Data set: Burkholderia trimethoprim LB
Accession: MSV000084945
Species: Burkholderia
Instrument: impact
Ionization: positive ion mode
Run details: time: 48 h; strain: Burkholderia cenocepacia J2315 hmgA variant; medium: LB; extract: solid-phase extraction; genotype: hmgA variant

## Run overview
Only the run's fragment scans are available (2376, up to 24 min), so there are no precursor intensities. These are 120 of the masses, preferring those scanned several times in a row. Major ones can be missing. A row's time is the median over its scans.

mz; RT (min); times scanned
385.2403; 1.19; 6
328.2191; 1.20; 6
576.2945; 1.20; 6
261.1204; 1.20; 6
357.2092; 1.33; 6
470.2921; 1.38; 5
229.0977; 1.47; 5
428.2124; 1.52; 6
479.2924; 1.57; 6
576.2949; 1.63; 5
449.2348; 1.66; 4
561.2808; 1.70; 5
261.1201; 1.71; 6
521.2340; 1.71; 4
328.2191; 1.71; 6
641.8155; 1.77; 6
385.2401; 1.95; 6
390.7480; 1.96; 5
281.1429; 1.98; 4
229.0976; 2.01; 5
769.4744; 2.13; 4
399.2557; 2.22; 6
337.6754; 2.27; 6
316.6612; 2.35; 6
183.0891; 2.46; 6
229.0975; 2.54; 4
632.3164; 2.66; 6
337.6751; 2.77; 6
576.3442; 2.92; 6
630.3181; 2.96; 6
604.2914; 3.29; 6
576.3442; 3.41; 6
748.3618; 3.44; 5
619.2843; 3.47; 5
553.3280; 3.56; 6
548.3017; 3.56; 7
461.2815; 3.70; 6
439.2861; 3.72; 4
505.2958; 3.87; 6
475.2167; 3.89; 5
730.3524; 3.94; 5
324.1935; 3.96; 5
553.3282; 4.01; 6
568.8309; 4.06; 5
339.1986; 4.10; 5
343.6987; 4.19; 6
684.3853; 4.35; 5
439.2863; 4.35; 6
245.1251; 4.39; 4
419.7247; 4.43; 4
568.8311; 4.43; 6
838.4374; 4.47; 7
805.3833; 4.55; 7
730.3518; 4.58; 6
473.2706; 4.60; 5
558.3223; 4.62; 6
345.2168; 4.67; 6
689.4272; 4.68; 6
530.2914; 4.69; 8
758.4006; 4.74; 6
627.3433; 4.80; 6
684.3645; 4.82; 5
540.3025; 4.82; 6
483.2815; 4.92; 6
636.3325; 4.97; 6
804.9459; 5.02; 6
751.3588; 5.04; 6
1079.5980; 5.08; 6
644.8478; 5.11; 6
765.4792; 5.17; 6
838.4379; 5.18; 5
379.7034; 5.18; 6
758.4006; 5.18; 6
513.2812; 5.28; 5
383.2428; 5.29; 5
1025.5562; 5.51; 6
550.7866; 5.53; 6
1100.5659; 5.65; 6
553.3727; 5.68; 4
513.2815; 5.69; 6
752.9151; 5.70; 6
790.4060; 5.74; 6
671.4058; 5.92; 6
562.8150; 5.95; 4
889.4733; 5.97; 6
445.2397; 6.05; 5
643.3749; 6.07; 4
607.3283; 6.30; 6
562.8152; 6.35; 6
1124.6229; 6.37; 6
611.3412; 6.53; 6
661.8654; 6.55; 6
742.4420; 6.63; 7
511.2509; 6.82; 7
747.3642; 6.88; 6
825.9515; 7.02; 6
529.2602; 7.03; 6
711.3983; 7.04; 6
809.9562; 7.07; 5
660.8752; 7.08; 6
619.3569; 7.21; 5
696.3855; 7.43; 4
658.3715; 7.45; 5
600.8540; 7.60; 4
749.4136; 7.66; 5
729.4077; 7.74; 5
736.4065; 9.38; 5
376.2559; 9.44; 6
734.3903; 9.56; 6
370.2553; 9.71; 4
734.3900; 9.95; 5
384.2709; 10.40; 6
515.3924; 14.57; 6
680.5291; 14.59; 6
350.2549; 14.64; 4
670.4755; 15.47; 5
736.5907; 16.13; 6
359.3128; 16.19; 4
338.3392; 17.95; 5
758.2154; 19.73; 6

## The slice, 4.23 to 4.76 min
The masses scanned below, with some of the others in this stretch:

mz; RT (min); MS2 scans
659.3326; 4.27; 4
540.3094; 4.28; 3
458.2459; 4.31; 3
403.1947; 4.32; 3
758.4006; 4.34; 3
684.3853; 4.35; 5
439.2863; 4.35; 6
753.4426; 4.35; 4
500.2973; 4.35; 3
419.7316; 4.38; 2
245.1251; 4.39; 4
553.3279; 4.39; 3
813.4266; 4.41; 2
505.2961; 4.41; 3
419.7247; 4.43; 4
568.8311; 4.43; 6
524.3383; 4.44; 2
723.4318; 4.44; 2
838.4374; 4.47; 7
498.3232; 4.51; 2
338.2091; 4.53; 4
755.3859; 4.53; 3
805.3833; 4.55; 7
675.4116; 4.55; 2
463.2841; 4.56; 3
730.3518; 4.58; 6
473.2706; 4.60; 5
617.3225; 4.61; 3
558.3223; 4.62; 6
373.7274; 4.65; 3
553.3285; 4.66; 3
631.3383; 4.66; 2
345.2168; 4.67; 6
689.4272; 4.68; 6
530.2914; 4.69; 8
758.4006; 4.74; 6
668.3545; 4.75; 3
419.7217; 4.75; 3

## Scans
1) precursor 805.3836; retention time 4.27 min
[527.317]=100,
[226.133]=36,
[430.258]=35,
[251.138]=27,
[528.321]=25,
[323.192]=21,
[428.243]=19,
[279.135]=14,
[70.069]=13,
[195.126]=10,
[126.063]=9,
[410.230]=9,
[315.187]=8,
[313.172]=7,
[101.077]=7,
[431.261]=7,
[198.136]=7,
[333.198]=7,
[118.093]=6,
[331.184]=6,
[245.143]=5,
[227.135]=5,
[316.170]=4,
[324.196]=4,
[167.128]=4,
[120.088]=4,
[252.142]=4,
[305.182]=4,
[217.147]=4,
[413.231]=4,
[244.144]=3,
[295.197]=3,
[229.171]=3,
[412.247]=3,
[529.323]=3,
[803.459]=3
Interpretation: Best ion formula, uncertain: C37H57N8O10S+. This scan alone may not settle the call. Estimated probability 0.69.
Ranked candidates for C37H56N8O10S [M+H]+:
  CSCCC(N)C(=O)NC(Cc1ccccc1)C(=O)N1CCCC1C(=O)N1CCCC1C(=O)NC(CCC(N)=O)C(=O)NC(CO)C(=O)NC(C(=O)O)C(C)C (in silico): 12%
  other: 88%
Annotated peaks:
  167.128 = C8H15N4+
  217.147 = C9H21N4S+
  245.143 = C10H21N4OS+

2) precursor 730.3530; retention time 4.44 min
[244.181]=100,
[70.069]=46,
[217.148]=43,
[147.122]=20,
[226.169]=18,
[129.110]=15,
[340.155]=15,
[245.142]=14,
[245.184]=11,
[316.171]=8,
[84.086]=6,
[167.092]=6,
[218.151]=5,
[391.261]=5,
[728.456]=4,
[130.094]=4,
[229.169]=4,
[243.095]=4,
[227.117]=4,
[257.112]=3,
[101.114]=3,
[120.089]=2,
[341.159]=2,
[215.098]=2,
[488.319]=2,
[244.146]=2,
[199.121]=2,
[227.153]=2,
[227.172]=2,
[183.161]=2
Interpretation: Ion C35H52N7O8S+, likely [M+H]+ of C35H51N7O8S; structure open. This scan alone may not settle the call. Estimated probability 0.82.
Annotated peaks:
  217.148 = C9H21N4S+
  244.181 = C15H22N3+
  245.142 = C10H21N4OS+

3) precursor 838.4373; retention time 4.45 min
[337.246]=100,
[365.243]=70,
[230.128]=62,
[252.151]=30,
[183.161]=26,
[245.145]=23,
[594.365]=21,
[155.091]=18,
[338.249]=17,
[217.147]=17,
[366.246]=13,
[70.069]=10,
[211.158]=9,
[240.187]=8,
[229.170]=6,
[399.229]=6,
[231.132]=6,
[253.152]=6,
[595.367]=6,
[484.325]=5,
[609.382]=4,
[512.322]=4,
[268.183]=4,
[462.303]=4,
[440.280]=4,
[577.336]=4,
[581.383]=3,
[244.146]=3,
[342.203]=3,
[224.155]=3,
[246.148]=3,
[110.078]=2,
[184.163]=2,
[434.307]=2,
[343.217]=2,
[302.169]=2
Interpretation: Best ion formula, uncertain: C41H60N9O10+. This scan alone may not settle the call. Estimated probability 0.51.
Ranked candidates for C41H59N9O10 [M+H]+:
  CCC(C)C(NC(=O)C1CCCN1C(=O)CNC(=O)C1CCCN1C(=O)C(Cc1ccccc1)NC(=O)C1CCCN1)C(=O)N1CCCC1C(=O)NC(CC(N)=O)C(=O)O: 19%
  other: 81%
Annotated peaks:
  230.128 = C13H16N3O+

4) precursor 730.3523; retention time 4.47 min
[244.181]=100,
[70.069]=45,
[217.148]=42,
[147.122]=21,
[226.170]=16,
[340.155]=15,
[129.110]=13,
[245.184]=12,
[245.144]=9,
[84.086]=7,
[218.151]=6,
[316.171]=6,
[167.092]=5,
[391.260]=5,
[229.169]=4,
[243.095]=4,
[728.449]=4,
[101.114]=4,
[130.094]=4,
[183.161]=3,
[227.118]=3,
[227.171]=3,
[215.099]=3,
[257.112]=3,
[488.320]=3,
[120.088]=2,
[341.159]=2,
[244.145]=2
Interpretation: Best ion formula, uncertain: C35H52N7O8S+. This scan alone may not settle the call. Estimated probability 0.59.
Ranked candidates:
  CSCCC(NC(=O)C1CCC(=O)N1)C(=O)N1CCCC1C(=O)NC(Cc1ccccc1)C(=O)N1CCCC1C(=O)NC(CCCCN)C(=O)O as [M+H]+ (in silico): 7%
  CSCCC(NC(=O)C(N)CCC(=O)O)C(=O)N1CCCC1C(=O)NC(Cc1ccccc1)C(=O)N1CCCC1C(=O)NC(CCCCN)C(=O)O as [M+H-H2O]+: 5%
  other: 88%
Annotated peaks:
  217.148 = C9H21N4S+
  244.181 = C15H22N3+

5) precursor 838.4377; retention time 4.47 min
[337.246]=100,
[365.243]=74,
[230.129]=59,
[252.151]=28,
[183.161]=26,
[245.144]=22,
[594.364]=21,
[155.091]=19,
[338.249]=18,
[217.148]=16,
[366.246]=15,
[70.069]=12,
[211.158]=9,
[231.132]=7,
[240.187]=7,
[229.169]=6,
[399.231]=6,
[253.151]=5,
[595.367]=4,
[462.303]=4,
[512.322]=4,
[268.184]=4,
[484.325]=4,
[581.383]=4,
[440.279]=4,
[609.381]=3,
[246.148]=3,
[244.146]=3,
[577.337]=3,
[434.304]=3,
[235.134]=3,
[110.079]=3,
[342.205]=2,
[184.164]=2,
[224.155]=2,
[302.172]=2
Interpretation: Best ion formula, uncertain: C41H60N9O10+. This scan alone may not settle the call. Estimated probability 0.65.
Ranked candidates for C41H59N9O10 [M+H]+:
  CCC(C)C(NC(=O)C1CCCN1C(=O)CNC(=O)C1CCCN1C(=O)C(Cc1ccccc1)NC(=O)C1CCCN1)C(=O)N1CCCC1C(=O)NC(CC(N)=O)C(=O)O: 23%
  other: 77%
Annotated peaks:
  230.129 = C13H16N3O+

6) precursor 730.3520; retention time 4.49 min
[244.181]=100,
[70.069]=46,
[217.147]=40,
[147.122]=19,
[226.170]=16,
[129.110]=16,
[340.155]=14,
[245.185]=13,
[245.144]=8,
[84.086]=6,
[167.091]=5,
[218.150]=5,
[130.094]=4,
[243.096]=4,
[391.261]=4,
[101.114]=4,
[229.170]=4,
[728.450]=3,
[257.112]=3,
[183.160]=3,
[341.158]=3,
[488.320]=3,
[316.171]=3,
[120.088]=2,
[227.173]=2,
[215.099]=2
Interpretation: Best ion formula, uncertain: C35H52N7O8S+. This scan alone may not settle the call. Estimated probability 0.65.
Ranked candidates:
  CSCCC(NC(=O)C1CCC(=O)N1)C(=O)N1CCCC1C(=O)NC(Cc1ccccc1)C(=O)N1CCCC1C(=O)NC(CCCCN)C(=O)O as [M+H]+ (in silico): 8%
  CSCCC(NC(=O)C(N)CCC(=O)O)C(=O)N1CCCC1C(=O)NC(Cc1ccccc1)C(=O)N1CCCC1C(=O)NC(CCCCN)C(=O)O as [M+H-H2O]+: 6%
  other: 86%
Annotated peaks:
  217.147 = C9H21N4S+
  244.181 = C15H22N3+

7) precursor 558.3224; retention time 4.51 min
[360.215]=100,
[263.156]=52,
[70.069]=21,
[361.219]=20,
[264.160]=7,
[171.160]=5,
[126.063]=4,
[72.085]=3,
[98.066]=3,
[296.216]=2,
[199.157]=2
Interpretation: [M+H]+ of C29H43N5O6; a weak lead is CC(C)C(N)C(=O)NC(C(=O)N1CCCC1C(=O)N1CCCC1C(=O)NC(Cc1ccccc1)C(=O)O)C(C)C or something close to it. Estimated probability 0.64. Class: Polypeptides. This scan alone may not settle the call.
Annotated peaks:
  171.160 = C8H19N4+
  263.156 = C18H19N2+

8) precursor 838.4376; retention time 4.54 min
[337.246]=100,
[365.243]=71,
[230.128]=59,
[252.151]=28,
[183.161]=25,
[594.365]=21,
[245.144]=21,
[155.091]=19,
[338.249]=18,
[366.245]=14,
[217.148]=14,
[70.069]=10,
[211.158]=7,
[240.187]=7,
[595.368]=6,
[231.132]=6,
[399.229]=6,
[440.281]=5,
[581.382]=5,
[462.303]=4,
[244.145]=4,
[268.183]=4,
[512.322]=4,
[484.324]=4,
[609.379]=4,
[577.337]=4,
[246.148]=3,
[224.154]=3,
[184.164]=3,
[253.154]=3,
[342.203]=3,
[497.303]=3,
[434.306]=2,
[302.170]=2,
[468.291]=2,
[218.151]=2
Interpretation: Best ion formula, uncertain: C41H60N9O10+. This scan alone may not settle the call. Estimated probability 0.64.
Ranked candidates for C41H59N9O10 [M+H]+:
  CCC(C)C(NC(=O)C1CCCN1C(=O)CNC(=O)C1CCCN1C(=O)C(Cc1ccccc1)NC(=O)C1CCCN1)C(=O)N1CCCC1C(=O)NC(CC(N)=O)C(=O)O: 28%
  CC(C)CC(NC(=O)C1CCCN1C(=O)CNC(=O)C1CCCN1C(=O)C(Cc1ccccc1)NC(=O)C1CCCN1)C(=O)N1CCCC1C(=O)NC(CC(N)=O)C(=O)O (in silico): 3%
  other: 69%
Annotated peaks:
  230.128 = C13H16N3O+

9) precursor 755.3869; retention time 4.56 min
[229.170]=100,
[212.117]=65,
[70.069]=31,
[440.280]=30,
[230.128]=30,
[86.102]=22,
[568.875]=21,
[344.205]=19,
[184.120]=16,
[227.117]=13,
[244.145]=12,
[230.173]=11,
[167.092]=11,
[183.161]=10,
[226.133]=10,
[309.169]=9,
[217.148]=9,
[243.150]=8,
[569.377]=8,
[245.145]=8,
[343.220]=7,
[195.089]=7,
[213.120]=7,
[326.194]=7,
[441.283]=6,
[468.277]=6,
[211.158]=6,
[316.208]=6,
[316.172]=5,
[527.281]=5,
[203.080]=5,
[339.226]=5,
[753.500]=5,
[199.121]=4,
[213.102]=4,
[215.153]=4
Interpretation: Best ion formula, uncertain: C33H55N8O12+. This scan alone may not settle the call. Estimated probability 0.68.
Annotated peaks:
  184.120 = C7H14N5O+
  212.117 = C13H14N3+
  213.102 = C13H13N2O+
  215.153 = C14H19N2+
  226.133 = C14H16N3+
  227.117 = C14H15N2O+
  230.128 = C13H16N3O+
  244.145 = C14H18N3O+

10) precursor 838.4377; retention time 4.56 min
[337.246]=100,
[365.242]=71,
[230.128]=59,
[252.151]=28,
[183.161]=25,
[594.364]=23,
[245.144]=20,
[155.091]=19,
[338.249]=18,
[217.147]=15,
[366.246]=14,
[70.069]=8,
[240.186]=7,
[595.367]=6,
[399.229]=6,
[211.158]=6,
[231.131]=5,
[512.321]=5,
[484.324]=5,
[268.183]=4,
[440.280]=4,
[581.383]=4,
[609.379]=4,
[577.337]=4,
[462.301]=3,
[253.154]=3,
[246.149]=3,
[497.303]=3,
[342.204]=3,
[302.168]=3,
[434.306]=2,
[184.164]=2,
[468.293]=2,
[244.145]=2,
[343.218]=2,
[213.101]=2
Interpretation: Ion C41H60N9O10+, likely [M+H]+ of C41H59N9O10; structure open. This scan alone may not settle the call. Estimated probability 0.79.
Ranked candidates for C41H59N9O10 [M+H]+:
  CCC(C)C(NC(=O)C1CCCN1C(=O)CNC(=O)C1CCCN1C(=O)C(Cc1ccccc1)NC(=O)C1CCCN1)C(=O)N1CCCC1C(=O)NC(CC(N)=O)C(=O)O: 37%
  CC(C)CC(NC(=O)C1CCCN1C(=O)CNC(=O)C1CCCN1C(=O)C(Cc1ccccc1)NC(=O)C1CCCN1)C(=O)N1CCCC1C(=O)NC(CC(N)=O)C(=O)O (in silico): 3%
  other: 60%
Annotated peaks:
  230.128 = C13H16N3O+

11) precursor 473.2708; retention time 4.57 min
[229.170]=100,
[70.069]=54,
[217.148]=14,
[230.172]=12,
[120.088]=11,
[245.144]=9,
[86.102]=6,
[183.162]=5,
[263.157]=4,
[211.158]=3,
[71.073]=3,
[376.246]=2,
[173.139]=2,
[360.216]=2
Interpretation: Ion C25H37N4O5+, likely [M+H]+ of C25H36N4O5; structure open. This scan alone may not settle the call. Estimated probability 0.80.
Ranked candidates for C25H36N4O5 [M+H]+:
  CCC(C)C(NC(=O)C1CCCN1C(=O)C(Cc1ccccc1)NC(=O)C1CCCN1)C(=O)O (in silico): 12%
  CC(C)CC(NC(=O)C1CCCN1C(=O)C(Cc1ccccc1)NC(=O)C1CCCN1)C(=O)O (in silico): 4%
  other: 84%

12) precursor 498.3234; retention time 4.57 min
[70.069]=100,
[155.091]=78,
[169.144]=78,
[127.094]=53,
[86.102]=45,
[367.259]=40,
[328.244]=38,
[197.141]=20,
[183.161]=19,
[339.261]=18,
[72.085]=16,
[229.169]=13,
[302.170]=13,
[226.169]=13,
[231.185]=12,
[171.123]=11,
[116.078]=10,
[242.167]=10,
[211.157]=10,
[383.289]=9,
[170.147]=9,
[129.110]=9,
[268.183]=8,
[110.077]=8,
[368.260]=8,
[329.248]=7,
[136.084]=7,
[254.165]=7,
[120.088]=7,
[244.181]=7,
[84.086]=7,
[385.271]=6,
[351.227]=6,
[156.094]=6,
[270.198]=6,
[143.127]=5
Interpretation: Best ion formula, uncertain: C24H44N5O6+. This scan alone may not settle the call. Estimated probability 0.62.
Annotated peaks:
  155.091 = C6H11N4O+
  169.144 = C8H17N4+
  171.123 = C7H15N4O+
  231.185 = C15H23N2+
  244.181 = C15H22N3+
  254.165 = C16H20N3+
  302.170 = C13H24N3O5+
  351.227 = C19H31N2O4+
  367.259 = C20H35N2O4+
  385.271 = C20H37N2O5+

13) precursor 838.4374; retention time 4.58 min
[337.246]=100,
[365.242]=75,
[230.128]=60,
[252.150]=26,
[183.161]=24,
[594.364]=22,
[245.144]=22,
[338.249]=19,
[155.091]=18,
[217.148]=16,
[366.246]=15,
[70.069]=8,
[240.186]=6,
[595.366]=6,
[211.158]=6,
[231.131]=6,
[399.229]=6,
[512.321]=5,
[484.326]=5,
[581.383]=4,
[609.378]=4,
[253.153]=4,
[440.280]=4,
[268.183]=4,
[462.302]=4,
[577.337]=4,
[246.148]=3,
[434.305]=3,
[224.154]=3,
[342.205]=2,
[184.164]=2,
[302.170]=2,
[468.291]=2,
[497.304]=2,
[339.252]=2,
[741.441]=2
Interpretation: Best ion formula, uncertain: C41H60N9O10+. This scan alone may not settle the call. Estimated probability 0.66.
Ranked candidates for C41H59N9O10 [M+H]+:
  CCC(C)C(NC(=O)C1CCCN1C(=O)CNC(=O)C1CCCN1C(=O)C(Cc1ccccc1)NC(=O)C1CCCN1)C(=O)N1CCCC1C(=O)NC(CC(N)=O)C(=O)O: 27%
  other: 73%
Annotated peaks:
  230.128 = C13H16N3O+

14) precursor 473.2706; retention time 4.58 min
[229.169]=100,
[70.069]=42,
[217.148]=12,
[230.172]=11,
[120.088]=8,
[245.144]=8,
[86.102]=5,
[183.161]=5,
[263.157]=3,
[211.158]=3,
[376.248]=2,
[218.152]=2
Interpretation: Ion C25H37N4O5+, likely [M+H]+ of C25H36N4O5; structure open. Estimated probability 0.83. Class: Polypeptides. This scan alone may not settle the call.
Ranked candidates for C25H36N4O5 [M+H]+:
  CCC(C)C(NC(=O)C1CCCN1C(=O)C(Cc1ccccc1)NC(=O)C1CCCN1)C(=O)O (in silico): 13%
  CC(C)CC(NC(=O)C1CCCN1C(=O)C(Cc1ccccc1)NC(=O)C1CCCN1)C(=O)O (in silico): 4%
  other: 83%

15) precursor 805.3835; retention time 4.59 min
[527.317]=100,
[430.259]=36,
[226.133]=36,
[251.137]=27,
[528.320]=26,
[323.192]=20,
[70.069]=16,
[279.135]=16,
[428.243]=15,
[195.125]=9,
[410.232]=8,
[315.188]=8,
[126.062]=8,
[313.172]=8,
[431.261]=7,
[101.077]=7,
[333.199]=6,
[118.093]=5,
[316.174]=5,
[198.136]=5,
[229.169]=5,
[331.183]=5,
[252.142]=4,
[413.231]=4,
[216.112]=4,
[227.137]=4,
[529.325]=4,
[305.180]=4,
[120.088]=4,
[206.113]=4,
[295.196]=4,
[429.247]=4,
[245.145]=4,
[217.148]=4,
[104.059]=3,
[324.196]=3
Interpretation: Best ion formula, uncertain: C37H57N8O10S+. This scan alone may not settle the call. Estimated probability 0.62.
Ranked candidates for C37H56N8O10S [M+H]+:
  CSCCC(N)C(=O)NC(Cc1ccccc1)C(=O)N1CCCC1C(=O)N1CCCC1C(=O)NC(CCC(N)=O)C(=O)NC(CO)C(=O)NC(C(=O)O)C(C)C (in silico): 10%
  other: 90%
Annotated peaks:
  216.112 = C12H14N3O+

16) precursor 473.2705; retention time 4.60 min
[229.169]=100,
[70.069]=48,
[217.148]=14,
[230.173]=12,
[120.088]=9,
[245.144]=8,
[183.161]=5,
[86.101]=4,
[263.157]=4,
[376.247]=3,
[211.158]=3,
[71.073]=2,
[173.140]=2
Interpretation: Ion C25H37N4O5+, likely [M+H]+ of C25H36N4O5; structure open. This scan alone may not settle the call. Estimated probability 0.83.
Ranked candidates for C25H36N4O5 [M+H]+:
  CCC(C)C(NC(=O)C1CCCN1C(=O)C(Cc1ccccc1)NC(=O)C1CCCN1)C(=O)O (in silico): 13%
  CC(C)CC(NC(=O)C1CCCN1C(=O)C(Cc1ccccc1)NC(=O)C1CCCN1)C(=O)O (in silico): 4%
  other: 83%

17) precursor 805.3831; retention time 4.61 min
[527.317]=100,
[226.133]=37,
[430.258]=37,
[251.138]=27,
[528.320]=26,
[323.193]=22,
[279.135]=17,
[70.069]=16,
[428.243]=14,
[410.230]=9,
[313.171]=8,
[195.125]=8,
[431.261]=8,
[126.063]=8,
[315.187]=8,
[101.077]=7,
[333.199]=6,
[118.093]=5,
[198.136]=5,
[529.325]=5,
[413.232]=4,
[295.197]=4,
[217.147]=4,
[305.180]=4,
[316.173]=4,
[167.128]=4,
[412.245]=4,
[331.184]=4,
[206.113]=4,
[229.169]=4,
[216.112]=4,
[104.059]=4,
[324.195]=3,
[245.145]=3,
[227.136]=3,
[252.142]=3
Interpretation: Best ion formula, uncertain: C37H57N8O10S+. This scan alone may not settle the call. Estimated probability 0.71.
Ranked candidates for C37H56N8O10S [M+H]+:
  CSCCC(N)C(=O)NC(Cc1ccccc1)C(=O)N1CCCC1C(=O)N1CCCC1C(=O)NC(CCC(N)=O)C(=O)NC(CO)C(=O)NC(C(=O)O)C(C)C (in silico): 12%
  other: 88%
Annotated peaks:
  217.147 = C9H21N4S+

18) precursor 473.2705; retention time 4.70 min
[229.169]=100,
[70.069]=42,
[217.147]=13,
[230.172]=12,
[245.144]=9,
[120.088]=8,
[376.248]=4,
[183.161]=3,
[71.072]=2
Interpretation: Ion C25H37N4O5+, likely [M+H]+ of C25H36N4O5; structure open. This scan alone may not settle the call. Estimated probability 0.72.
Ranked candidates for C25H36N4O5 [M+H]+:
  CC(C)CC(NC(=O)C(Cc1ccccc1)NC(=O)C1CCCN1C(=O)C1CCCN1)C(=O)O (in silico): 11%
  CCC(C)C(NC(=O)C(Cc1ccccc1)NC(=O)C1CCCN1C(=O)C1CCCN1)C(=O)O (in silico): 5%
  other: 84%

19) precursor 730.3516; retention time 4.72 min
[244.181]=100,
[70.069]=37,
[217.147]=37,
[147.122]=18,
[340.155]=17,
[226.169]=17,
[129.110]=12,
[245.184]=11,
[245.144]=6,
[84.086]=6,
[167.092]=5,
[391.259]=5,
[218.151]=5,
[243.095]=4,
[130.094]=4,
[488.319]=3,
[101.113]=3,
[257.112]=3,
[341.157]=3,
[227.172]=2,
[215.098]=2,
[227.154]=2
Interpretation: Best ion formula, uncertain: C35H52N7O8S+. This scan alone may not settle the call. Estimated probability 0.74.
Annotated peaks:
  217.147 = C9H21N4S+
  244.181 = C15H22N3+

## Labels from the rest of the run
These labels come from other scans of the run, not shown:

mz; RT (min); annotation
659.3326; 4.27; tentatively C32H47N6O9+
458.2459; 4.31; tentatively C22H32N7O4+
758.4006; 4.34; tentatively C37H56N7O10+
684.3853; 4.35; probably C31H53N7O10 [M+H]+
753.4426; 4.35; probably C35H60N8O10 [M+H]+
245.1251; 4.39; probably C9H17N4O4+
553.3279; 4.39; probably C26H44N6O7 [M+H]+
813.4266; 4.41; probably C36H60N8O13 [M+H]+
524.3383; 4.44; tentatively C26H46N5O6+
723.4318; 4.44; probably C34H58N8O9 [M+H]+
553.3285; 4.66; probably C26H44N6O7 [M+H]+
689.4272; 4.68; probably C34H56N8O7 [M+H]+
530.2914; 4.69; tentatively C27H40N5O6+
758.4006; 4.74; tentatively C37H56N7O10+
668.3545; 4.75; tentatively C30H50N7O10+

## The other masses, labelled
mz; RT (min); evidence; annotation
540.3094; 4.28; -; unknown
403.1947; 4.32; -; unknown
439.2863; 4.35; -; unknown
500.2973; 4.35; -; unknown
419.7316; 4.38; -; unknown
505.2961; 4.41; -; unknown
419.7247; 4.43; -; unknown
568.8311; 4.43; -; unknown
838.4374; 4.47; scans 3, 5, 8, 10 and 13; probably C41H59N9O10 [M+H]+
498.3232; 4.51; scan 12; tentatively C24H44N5O6+
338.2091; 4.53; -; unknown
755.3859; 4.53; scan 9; tentatively C33H55N8O12+
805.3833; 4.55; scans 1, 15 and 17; tentatively C37H57N8O10S+
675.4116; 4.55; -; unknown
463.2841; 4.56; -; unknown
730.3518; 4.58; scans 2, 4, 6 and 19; probably C35H51N7O8S [M+H]+
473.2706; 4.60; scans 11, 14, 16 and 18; probably C25H36N4O5 [M+H]+
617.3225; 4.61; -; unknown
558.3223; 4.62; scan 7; tentatively CC(C)C(N)C(=O)NC(C(=O)N1CCCC1C(=O)N1CCCC1C(=O)NC(Cc1ccccc1)C(=O)O)C(C)C or an isomer, C29H43N5O6 [M+H]+
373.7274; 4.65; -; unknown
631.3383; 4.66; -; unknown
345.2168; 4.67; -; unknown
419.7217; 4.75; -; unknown